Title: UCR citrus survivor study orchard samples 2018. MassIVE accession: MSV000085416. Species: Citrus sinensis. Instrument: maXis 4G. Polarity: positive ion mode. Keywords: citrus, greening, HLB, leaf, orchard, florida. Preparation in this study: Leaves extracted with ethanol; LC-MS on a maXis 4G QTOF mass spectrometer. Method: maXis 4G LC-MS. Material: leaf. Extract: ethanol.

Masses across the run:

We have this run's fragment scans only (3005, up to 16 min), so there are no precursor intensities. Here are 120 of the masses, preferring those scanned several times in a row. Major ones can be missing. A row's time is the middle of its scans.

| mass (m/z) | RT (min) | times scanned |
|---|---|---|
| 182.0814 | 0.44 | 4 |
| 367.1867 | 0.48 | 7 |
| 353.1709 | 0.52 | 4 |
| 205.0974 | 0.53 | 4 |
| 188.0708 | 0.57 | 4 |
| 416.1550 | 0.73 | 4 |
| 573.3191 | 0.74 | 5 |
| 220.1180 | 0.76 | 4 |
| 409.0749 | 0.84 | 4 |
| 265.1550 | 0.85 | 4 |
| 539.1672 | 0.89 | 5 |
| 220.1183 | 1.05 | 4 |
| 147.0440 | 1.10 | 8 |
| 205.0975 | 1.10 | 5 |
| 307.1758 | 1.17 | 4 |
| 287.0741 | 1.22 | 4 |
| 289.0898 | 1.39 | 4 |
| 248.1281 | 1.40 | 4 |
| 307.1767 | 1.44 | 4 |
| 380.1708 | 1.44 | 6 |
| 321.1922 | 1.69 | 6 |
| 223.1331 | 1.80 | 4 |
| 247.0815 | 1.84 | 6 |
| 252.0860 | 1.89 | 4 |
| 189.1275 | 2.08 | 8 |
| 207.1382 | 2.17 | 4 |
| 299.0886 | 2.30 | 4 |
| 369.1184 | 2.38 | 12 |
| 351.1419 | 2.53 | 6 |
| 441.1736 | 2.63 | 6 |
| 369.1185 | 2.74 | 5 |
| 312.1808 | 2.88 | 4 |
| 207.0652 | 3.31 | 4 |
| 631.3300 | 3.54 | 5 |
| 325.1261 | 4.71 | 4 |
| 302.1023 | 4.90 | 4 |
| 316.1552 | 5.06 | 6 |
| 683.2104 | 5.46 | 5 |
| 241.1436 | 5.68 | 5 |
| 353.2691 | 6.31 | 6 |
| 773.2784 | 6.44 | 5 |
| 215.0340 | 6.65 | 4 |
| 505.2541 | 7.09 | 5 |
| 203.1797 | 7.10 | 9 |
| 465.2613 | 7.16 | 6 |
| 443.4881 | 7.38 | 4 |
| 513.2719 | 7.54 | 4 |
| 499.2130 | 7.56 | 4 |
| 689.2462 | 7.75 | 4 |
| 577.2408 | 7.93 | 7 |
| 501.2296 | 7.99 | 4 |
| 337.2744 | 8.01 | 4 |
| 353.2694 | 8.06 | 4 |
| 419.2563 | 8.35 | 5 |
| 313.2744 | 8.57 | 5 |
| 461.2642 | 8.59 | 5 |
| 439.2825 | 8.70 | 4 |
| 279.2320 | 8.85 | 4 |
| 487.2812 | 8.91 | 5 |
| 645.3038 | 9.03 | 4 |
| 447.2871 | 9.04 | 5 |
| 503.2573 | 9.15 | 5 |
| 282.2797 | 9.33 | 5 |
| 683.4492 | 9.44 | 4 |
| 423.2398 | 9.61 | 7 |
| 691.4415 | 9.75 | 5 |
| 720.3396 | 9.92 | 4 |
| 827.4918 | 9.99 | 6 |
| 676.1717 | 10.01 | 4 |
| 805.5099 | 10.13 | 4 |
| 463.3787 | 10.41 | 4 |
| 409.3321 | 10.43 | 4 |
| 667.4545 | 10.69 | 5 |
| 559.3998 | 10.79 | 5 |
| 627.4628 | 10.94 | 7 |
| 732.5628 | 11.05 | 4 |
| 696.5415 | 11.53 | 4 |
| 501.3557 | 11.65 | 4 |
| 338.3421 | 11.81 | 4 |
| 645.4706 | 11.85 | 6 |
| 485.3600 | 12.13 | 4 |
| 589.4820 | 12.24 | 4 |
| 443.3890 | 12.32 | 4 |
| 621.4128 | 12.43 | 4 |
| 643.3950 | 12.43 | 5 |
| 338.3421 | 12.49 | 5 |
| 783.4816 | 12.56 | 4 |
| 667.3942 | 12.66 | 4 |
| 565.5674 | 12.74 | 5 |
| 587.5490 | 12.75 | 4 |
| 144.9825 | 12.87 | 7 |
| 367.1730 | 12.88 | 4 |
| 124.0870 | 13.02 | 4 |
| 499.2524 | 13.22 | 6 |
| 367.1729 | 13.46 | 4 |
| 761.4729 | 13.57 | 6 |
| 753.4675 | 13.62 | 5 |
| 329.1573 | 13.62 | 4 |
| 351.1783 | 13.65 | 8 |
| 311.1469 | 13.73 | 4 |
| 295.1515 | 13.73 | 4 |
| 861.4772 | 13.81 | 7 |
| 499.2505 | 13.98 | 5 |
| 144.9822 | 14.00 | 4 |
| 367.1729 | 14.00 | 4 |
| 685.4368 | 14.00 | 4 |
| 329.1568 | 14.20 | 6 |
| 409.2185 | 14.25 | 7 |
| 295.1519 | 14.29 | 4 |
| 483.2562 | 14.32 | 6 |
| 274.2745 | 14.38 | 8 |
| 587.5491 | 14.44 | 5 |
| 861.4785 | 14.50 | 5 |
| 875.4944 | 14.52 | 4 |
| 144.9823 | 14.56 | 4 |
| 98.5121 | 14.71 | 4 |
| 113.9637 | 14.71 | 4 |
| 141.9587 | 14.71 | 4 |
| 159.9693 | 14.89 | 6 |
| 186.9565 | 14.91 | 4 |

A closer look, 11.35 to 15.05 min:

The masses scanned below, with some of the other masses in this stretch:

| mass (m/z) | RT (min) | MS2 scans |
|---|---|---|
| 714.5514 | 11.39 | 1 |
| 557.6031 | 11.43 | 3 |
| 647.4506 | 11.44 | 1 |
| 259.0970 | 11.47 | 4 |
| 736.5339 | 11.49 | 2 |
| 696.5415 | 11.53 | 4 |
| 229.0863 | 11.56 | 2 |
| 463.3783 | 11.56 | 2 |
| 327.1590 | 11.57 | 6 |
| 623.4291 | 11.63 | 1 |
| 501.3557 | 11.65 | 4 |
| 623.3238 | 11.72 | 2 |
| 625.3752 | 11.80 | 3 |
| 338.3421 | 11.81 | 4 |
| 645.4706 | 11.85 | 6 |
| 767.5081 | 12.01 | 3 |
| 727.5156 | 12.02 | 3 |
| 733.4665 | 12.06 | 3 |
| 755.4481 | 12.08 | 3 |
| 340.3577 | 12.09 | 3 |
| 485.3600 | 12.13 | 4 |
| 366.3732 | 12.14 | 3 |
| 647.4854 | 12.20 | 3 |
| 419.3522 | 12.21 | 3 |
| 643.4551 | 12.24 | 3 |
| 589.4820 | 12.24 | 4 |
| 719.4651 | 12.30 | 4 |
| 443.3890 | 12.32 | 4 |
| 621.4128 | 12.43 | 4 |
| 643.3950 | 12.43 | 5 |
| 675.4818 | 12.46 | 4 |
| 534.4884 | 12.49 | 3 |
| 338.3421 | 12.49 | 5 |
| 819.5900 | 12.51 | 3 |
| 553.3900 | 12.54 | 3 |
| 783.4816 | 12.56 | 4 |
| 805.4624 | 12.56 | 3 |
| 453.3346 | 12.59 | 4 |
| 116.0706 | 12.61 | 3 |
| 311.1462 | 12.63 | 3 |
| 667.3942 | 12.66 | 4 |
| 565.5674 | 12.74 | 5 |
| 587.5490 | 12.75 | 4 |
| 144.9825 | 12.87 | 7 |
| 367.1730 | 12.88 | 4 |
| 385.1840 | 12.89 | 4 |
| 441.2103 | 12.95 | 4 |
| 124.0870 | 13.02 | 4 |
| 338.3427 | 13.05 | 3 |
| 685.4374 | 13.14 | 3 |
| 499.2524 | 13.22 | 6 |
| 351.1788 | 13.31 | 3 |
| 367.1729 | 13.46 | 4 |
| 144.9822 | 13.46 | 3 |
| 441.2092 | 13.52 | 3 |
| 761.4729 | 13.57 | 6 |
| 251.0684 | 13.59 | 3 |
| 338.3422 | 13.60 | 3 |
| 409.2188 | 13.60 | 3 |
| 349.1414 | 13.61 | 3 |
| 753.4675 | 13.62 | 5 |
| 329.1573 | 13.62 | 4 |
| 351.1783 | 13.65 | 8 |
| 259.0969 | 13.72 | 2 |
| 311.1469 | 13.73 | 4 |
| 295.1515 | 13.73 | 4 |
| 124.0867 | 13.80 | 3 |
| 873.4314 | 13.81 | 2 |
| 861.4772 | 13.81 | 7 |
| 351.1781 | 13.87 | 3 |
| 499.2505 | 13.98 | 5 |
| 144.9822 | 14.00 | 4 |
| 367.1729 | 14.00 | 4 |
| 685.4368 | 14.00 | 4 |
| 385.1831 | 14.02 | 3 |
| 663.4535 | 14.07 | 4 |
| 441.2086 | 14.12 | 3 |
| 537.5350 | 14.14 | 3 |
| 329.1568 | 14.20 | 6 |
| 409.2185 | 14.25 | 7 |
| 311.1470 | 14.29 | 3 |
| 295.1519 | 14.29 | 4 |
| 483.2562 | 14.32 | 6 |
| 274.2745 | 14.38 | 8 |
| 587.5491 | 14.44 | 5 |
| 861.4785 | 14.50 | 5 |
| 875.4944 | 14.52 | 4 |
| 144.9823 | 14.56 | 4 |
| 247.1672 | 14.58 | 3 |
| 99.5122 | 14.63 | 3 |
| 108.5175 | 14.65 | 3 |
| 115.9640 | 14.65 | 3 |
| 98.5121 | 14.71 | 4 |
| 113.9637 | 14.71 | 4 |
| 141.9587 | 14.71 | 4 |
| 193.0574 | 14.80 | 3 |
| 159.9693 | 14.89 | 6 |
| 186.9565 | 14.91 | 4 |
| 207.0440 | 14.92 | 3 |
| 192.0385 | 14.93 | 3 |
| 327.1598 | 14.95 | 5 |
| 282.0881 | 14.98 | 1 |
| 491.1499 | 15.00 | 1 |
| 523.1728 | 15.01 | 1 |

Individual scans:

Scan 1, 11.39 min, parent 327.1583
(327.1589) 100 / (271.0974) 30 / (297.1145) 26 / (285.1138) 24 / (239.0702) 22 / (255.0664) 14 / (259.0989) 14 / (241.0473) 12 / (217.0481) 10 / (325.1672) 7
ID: Composition C20H23O4+; not identified further. A better scan would help confirm this.

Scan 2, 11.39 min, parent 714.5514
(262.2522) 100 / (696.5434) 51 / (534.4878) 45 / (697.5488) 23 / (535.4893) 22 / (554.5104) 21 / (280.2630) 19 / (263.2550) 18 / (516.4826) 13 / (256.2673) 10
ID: A weak lead: HexCer 34:2;O3, C40H75NO9, [M+H]+. (p = 0.57).
Assigned peaks: 262.2522 = C18H32N+; 280.2630 = C18H34NO+; 534.4878 = C34H64NO3+ loss of C6H12O6

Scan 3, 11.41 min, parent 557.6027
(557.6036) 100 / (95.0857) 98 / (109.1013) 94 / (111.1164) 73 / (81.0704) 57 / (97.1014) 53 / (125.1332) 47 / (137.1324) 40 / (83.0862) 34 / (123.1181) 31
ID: Ion formula probably C40H77+. (p = 0.90).
Assigned peaks: 81.0704 = C6H9+; 83.0862 = C6H11+; 95.0857 = C7H11+; 97.1014 = C7H13+; 109.1013 = C8H13+; 111.1164 = C8H15+; 125.1332 = C9H17+; 137.1324 = C10H17+; 557.6036 = precursor

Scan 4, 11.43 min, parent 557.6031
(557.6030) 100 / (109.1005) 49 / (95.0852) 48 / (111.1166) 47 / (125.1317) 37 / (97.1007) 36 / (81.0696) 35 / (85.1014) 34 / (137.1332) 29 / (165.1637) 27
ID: Ion formula probably C40H77+. (p = 0.90).
Assigned peaks: 81.0696 = C6H9+; 85.1014 = C6H13+; 95.0852 = C7H11+; 97.1007 = C7H13+; 109.1005 = C8H13+; 111.1166 = C8H15+; 125.1317 = C9H17+; 137.1332 = C10H17+; 165.1637 = C12H21+; 557.6030 = precursor

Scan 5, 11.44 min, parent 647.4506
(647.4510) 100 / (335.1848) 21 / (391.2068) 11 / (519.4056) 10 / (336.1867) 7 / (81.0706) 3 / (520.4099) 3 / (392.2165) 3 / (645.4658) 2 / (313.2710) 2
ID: C36H64NaO8+; most likely C36H64O8 as [M+Na]+. No structure assigned. (p = 0.74).
Assigned peaks: 81.0706 = C6H9+; 335.1848 = C19H27O5+; 392.2165 = C20H33NaO6+•; 519.4056 = C32H55O5+ loss of C4H9NaO3; 647.4510 = precursor

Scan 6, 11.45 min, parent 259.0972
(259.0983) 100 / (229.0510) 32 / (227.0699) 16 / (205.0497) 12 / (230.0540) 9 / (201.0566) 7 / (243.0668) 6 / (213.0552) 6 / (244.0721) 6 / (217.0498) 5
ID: Mass differences fit CH4O to 227.0699, C3H6 to 217.0498, C2H6O to 213.0552.

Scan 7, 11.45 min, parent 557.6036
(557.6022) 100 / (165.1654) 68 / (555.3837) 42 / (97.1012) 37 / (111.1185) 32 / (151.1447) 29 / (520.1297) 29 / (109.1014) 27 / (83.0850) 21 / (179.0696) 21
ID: Ion formula probably C40H77+. A better scan would help confirm this.

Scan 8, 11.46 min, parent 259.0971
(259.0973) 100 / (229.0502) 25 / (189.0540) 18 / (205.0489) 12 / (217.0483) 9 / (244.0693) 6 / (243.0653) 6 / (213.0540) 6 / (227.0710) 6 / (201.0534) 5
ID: C15H15O4+; most likely C15H14O4 as [M+H]+. No structure assigned. (p = 0.89).
Structure candidates for C15H14O4 [M+H]+, most likely first: 0.24 Xanthoxyletin, COc1c2c(cc3oc(=O)ccc13)OC(C)(C)C=C2; 0.07 5-Methoxyseselin, COc1cc2c(c3oc(=O)ccc13)C=CC(C)(C)O2; 0.69 something else
Assigned peaks: 189.0540 = C11H9O3+ loss of C4H6O; 205.0489 = C11H9O4+ loss of C4H6; 213.0540 = C13H9O3+ loss of C2H6O; 227.0710 = C14H11O3+ loss of CH4O; 229.0502 = C13H9O4+ loss of C2H6; 243.0653 = C14H11O4+ loss of CH4; 259.0973 = precursor

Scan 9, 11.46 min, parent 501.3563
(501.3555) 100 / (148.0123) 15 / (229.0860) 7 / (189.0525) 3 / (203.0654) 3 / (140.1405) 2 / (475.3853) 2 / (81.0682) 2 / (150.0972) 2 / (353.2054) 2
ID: Ion formula probably C29H50NaO5+. Another ion of the same compound would help confirm this.

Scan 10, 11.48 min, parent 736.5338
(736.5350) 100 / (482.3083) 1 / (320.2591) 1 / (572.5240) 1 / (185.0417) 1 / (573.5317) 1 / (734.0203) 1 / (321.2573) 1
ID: Ion formula probably C40H75NNaO9+. A better scan would help confirm this. (p = 0.69).
Assigned peaks: 185.0417 = C6H10NaO5+; 320.2591 = C20H34NO2+; 321.2573 = C24H33+; 482.3083 = C24H45NNaO7+; 572.5240 = C34H70NO5+ loss of C6H5NaO4; 736.5350 = precursor

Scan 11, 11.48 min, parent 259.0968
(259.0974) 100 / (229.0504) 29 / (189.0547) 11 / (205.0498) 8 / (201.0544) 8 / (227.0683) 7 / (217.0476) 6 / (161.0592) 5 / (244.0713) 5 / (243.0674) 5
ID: C15H15O4+; most likely C15H14O4 as [M+H]+. No structure assigned. (p = 0.89).
Structure candidates for C15H14O4 [M+H]+, most likely first: 0.24 Xanthoxyletin, COc1c2c(cc3oc(=O)ccc13)OC(C)(C)C=C2; 0.07 5-Methoxyseselin, COc1cc2c(c3oc(=O)ccc13)C=CC(C)(C)O2; 0.69 something else
Assigned peaks: 161.0592 = C10H9O2+ loss of C5H6O2; 189.0547 = C11H9O3+ loss of C4H6O; 201.0544 = C12H9O3+ loss of C3H6O; 205.0498 = C11H9O4+ loss of C4H6; 229.0504 = C13H9O4+ loss of C2H6; 259.0974 = precursor

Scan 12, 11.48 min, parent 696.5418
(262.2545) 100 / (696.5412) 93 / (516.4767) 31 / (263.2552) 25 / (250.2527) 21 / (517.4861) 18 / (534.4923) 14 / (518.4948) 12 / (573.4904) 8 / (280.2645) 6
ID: Composition C40H74NO8+; not identified further. A better scan would help confirm this.

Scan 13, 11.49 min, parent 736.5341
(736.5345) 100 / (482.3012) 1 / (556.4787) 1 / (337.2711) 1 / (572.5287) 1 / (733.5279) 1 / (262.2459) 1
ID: Ion formula probably C40H75NNaO9+. A better scan would help confirm this.

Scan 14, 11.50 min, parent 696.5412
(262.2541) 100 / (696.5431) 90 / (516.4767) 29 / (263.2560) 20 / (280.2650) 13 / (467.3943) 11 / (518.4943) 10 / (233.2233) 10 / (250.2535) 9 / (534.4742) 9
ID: Composition C40H74NO8+; not identified further.

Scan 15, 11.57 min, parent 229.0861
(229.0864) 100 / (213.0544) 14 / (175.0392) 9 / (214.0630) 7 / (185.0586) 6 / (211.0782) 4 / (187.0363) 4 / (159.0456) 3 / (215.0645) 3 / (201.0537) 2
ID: Ion formula probably C14H13O3+. Possibly formed in the source. (p = 0.82).
Assigned peaks: 175.0392 = C10H7O3+ loss of C4H6; 201.0537 = C12H9O3+ loss of C2H4; 213.0544 = C13H9O3+ loss of CH4; 214.0630 = C13H10O3+•; 229.0864 = precursor

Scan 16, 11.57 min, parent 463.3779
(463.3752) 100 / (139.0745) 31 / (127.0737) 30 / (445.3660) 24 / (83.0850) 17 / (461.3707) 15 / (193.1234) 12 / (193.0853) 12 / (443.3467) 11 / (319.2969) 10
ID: Mass differences fit H2O to 445.3660. Fragments with one fitting formula: 83.0850 C6H11+.

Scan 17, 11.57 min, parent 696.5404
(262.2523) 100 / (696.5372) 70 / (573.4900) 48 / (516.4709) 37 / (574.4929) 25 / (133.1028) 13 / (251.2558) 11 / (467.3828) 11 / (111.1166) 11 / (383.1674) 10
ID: Ion formula probably C40H74NO8+.

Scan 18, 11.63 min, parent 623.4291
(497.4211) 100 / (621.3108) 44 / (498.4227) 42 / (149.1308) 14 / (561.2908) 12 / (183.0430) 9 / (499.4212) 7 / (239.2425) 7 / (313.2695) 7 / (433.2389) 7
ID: Unknown.

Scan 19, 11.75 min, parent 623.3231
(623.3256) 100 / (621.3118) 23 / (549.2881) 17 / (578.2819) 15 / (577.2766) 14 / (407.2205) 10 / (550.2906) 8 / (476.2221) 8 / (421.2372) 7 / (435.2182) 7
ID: No confident match or formula.

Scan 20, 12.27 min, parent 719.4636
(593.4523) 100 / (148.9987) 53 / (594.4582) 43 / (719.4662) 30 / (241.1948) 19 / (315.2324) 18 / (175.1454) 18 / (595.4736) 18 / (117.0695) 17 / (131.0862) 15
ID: C41H68O8P+; most likely C41H67O8P as [M+H]+. No structure assigned.

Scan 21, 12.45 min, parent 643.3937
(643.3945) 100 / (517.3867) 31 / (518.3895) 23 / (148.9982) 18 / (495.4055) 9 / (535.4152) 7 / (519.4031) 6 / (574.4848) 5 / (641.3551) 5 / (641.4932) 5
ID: No confident match or formula.

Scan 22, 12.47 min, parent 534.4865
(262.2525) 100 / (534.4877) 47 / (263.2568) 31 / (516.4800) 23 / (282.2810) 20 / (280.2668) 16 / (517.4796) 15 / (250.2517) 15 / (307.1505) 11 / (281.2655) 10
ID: Likely the lipid Cer 34:3;O2 (C34H63NO3, [M+H]+).

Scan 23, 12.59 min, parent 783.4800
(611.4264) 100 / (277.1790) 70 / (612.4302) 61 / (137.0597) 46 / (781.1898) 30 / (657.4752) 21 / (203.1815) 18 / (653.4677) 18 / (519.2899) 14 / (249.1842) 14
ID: Not annotated.

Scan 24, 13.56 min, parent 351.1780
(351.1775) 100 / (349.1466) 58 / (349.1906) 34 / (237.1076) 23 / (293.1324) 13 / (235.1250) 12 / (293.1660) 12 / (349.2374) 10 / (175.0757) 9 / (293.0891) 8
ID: Ion formula probably C17H28NaO6+. The call may need more than this one scan.

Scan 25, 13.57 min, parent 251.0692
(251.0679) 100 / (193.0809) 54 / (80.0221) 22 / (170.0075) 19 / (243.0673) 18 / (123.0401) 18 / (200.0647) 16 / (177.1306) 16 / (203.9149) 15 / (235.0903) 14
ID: Ion formula probably C14H12NaO3+. Another ion of the same compound would help confirm this.

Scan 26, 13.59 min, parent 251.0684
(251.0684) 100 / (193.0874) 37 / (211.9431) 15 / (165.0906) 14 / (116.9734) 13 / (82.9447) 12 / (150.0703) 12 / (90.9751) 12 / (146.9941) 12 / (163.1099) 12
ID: Ion formula probably C14H12NaO3+. Another ion of the same compound would help confirm this.

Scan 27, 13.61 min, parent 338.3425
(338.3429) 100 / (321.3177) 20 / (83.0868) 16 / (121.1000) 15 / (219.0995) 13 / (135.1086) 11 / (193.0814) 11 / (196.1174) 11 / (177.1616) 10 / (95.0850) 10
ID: Ion formula probably C22H44NO+. A better scan would help confirm this.

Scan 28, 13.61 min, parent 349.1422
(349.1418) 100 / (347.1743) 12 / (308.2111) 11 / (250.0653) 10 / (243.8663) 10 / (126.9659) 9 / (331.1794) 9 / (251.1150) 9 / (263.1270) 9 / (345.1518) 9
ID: Ion formula probably C20H22NaO4+. Another ion of the same compound would help confirm this.

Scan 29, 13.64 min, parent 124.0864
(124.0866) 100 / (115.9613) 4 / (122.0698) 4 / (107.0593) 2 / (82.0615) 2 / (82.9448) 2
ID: Composition C6H10N3+; not identified further. A better scan would help confirm this.

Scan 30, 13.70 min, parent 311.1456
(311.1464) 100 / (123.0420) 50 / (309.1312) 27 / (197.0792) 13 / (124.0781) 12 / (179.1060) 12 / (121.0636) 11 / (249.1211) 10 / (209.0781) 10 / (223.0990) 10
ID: Ion formula probably C14H24NaO6+. A better scan would help confirm this.

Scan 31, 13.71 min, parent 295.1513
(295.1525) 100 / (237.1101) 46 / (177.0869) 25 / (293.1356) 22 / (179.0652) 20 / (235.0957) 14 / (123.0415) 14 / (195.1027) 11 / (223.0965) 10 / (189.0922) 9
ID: Ion formula probably C14H24NaO5+. A better scan would help confirm this.

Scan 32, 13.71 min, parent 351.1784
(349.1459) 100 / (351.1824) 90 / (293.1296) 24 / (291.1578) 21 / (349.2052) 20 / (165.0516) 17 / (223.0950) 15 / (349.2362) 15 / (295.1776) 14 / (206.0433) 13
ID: Mass differences fit C2H4O2 to 291.1578.

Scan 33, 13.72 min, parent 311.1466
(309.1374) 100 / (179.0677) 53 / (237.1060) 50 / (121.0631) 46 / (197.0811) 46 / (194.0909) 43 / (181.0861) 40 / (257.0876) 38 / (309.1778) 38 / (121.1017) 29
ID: Fragments with one fitting formula: 121.1017 C9H13+.

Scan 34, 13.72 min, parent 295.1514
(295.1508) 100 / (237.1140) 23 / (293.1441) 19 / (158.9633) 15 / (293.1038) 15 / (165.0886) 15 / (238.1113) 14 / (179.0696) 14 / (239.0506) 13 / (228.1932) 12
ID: Ion formula probably C14H24NaO5+. A better scan would help confirm this.

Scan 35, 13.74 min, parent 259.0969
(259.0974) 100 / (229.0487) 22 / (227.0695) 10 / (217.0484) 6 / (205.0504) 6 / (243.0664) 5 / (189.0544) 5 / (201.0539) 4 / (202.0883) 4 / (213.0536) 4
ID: C15H15O4+; most likely C15H14O4 as [M+H]+. No structure assigned. (p = 0.87).
Structure candidates for C15H14O4 [M+H]+, most likely first: 0.24 Xanthoxyletin, COc1c2c(cc3oc(=O)ccc13)OC(C)(C)C=C2; 0.07 5-Methoxyseselin, COc1cc2c(c3oc(=O)ccc13)C=CC(C)(C)O2; 0.69 something else
Assigned peaks: 189.0544 = C11H9O3+ loss of C4H6O; 201.0539 = C12H9O3+ loss of C3H6O; 205.0504 = C11H9O4+ loss of C4H6; 213.0536 = C13H9O3+ loss of C2H6O; 227.0695 = C14H11O3+ loss of CH4O; 229.0487 = C13H9O4+ loss of C2H6; 259.0974 = precursor

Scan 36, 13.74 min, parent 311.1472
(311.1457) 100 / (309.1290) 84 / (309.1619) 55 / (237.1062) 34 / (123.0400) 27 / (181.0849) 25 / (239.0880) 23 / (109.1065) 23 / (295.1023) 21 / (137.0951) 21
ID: Ion formula probably C14H24NaO6+. A better scan would help confirm this.

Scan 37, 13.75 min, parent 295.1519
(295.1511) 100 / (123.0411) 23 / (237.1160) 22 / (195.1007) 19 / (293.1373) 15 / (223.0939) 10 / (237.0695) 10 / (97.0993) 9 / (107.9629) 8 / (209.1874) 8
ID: Ion formula probably C14H24NaO5+. A better scan would help confirm this.

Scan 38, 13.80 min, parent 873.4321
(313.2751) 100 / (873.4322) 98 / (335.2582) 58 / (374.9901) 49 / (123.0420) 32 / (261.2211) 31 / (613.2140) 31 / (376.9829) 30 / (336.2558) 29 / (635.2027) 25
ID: Unknown.

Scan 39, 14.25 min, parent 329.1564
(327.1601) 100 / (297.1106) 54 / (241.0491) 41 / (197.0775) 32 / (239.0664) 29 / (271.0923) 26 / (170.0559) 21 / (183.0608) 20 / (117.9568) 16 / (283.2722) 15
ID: Fragments with one fitting formula: 170.0559 C6H8N3O3+.

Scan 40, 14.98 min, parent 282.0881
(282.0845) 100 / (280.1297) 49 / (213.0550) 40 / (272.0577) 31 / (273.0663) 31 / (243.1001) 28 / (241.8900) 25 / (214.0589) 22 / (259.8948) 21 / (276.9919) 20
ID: No confident match or formula.

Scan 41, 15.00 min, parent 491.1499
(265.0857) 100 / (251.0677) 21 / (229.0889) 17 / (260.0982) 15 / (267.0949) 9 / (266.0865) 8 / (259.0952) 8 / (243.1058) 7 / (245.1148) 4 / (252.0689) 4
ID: Unassigned.

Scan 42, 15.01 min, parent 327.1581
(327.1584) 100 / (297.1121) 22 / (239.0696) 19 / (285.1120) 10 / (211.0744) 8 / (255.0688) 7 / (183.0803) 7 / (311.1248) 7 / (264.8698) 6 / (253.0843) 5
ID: Composition C20H23O4+; not identified further. A better scan would help confirm this.

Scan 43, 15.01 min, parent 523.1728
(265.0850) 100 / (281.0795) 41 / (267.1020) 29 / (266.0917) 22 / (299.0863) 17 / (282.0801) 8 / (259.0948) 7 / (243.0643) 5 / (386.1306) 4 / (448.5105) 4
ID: Ranked ion formulas (unconfirmed): C22H32N2NaO9S+ 0.12.

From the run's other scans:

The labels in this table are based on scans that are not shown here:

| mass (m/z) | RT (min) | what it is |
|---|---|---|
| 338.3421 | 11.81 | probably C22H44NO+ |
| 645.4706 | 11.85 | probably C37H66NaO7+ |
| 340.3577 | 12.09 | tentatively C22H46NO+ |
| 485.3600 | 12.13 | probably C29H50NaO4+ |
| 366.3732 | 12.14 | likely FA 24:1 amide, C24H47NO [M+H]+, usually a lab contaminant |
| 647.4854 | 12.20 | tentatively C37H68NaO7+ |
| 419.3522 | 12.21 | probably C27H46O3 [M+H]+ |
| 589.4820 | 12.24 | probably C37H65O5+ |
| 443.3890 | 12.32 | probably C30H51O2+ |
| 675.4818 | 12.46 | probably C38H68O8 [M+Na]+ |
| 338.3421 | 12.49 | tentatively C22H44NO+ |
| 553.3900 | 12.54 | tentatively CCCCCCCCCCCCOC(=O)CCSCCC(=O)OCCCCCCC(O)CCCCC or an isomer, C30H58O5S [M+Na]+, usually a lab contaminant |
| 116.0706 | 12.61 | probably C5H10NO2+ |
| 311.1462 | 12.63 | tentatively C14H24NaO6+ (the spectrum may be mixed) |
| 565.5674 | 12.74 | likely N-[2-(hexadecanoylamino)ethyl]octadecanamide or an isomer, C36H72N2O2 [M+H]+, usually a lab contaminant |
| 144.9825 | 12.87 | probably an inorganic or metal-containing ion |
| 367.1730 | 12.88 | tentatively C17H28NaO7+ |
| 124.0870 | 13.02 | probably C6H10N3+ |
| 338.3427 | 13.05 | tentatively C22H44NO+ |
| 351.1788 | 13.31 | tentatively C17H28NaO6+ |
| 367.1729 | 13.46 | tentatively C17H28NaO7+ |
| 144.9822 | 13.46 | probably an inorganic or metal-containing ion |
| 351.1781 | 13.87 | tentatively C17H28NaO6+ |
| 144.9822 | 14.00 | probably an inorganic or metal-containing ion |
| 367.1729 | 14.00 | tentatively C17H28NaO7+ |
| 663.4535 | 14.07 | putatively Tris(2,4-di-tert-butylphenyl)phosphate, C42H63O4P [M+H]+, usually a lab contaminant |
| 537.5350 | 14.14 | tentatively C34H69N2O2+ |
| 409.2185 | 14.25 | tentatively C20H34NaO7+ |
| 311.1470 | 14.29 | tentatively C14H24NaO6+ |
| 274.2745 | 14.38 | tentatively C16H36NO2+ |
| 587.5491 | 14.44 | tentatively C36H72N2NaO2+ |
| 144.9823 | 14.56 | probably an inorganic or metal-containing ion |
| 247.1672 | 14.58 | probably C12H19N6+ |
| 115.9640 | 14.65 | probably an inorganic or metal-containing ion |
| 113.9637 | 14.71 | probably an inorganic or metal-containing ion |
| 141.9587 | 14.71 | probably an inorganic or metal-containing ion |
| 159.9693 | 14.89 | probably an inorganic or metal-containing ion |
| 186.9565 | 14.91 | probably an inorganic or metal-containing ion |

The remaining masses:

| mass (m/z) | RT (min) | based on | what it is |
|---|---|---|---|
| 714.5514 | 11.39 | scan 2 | tentatively HexCer 34:2;O3, C40H75NO9 [M+H]+ |
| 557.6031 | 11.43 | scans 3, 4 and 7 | tentatively C40H77+ |
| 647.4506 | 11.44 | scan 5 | probably C36H64O8 [M+Na]+ |
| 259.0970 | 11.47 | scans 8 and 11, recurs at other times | probably C15H14O4 [M+H]+ (perhaps background, or a peak's tail) |
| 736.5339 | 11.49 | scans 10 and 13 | tentatively C40H75NNaO9+ |
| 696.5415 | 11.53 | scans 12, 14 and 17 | probably C40H74NO8+ |
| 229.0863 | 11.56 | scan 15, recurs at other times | tentatively C14H13O3+ (perhaps background, or a peak's tail) |
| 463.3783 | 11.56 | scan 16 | not assigned |
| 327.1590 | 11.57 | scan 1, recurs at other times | probably C20H23O4+ (perhaps background, or a peak's tail) |
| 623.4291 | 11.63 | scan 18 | not assigned |
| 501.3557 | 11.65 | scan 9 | tentatively C29H50NaO5+ |
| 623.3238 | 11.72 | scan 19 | not assigned |
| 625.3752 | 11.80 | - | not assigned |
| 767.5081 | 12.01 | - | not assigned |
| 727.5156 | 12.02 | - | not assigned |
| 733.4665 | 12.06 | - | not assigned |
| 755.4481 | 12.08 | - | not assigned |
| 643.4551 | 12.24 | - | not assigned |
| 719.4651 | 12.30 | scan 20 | probably C41H67O8P [M+H]+ |
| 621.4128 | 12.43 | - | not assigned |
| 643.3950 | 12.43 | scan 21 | not assigned |
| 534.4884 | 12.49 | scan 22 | likely Cer 34:3;O2, C34H63NO3 [M+H]+ |
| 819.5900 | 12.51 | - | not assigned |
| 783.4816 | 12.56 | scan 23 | not assigned |
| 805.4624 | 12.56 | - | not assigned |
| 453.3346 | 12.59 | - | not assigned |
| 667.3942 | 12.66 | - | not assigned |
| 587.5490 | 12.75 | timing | probably [M+Na]+ of the molecule that gives 565.5674 (likely N-[2-(hexadecanoylamino)ethyl]octadecanamide or an isomer), usually a lab contaminant |
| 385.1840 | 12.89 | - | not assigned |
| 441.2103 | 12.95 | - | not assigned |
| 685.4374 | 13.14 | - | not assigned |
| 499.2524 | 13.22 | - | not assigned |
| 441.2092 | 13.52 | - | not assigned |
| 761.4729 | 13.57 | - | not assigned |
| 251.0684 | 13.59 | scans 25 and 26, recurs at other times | tentatively C14H12NaO3+ (perhaps background, or a peak's tail) |
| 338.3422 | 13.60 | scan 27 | tentatively C22H44NO+ |
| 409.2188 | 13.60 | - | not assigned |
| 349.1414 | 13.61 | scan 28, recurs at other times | tentatively C20H22NaO4+ (perhaps background, or a peak's tail) |
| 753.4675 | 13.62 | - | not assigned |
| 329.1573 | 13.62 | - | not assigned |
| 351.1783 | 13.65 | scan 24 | tentatively C17H28NaO6+ |
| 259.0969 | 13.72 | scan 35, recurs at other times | probably C15H14O4 [M+H]+ (perhaps background, or a peak's tail) |
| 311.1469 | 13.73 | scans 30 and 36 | tentatively C14H24NaO6+ |
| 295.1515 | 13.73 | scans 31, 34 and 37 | tentatively C14H24NaO5+ |
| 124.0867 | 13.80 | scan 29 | probably C6H10N3+ |
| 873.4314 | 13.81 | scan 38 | not assigned |
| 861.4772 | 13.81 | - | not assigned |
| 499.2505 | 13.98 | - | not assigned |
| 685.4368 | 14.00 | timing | probably [M+Na]+ of the molecule that gives 663.4535 (putatively Tris(2,4-di-tert-butylphenyl)phosphate), usually a lab contaminant |
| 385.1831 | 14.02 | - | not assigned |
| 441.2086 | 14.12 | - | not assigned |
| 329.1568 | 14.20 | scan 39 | not assigned |
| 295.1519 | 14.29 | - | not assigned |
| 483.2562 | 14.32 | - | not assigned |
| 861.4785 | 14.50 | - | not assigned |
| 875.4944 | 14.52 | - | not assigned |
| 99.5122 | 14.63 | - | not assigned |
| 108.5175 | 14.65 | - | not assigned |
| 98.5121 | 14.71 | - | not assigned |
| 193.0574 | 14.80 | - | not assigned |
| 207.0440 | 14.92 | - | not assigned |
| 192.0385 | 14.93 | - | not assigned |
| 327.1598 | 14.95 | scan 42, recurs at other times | probably C20H23O4+ (perhaps background, or a peak's tail) |
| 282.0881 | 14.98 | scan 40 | not assigned |
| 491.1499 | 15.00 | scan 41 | not assigned |
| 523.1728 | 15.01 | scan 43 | not assigned |

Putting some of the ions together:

- At 12.74 min, 2 masses probably come from one molecule, likely N-[2-(hexadecanoylamino)ethyl]octadecanamide or an isomer (C36H72N2O2), usually a lab contaminant: 565.5674 [M+H]+ and 587.5490 [M+Na]+.
- At 14.07 min, 2 masses probably come from one molecule, putatively Tris(2,4-di-tert-butylphenyl)phosphate (C42H63O4P), usually a lab contaminant: 663.4535 [M+H]+ and 685.4368 [M+Na]+.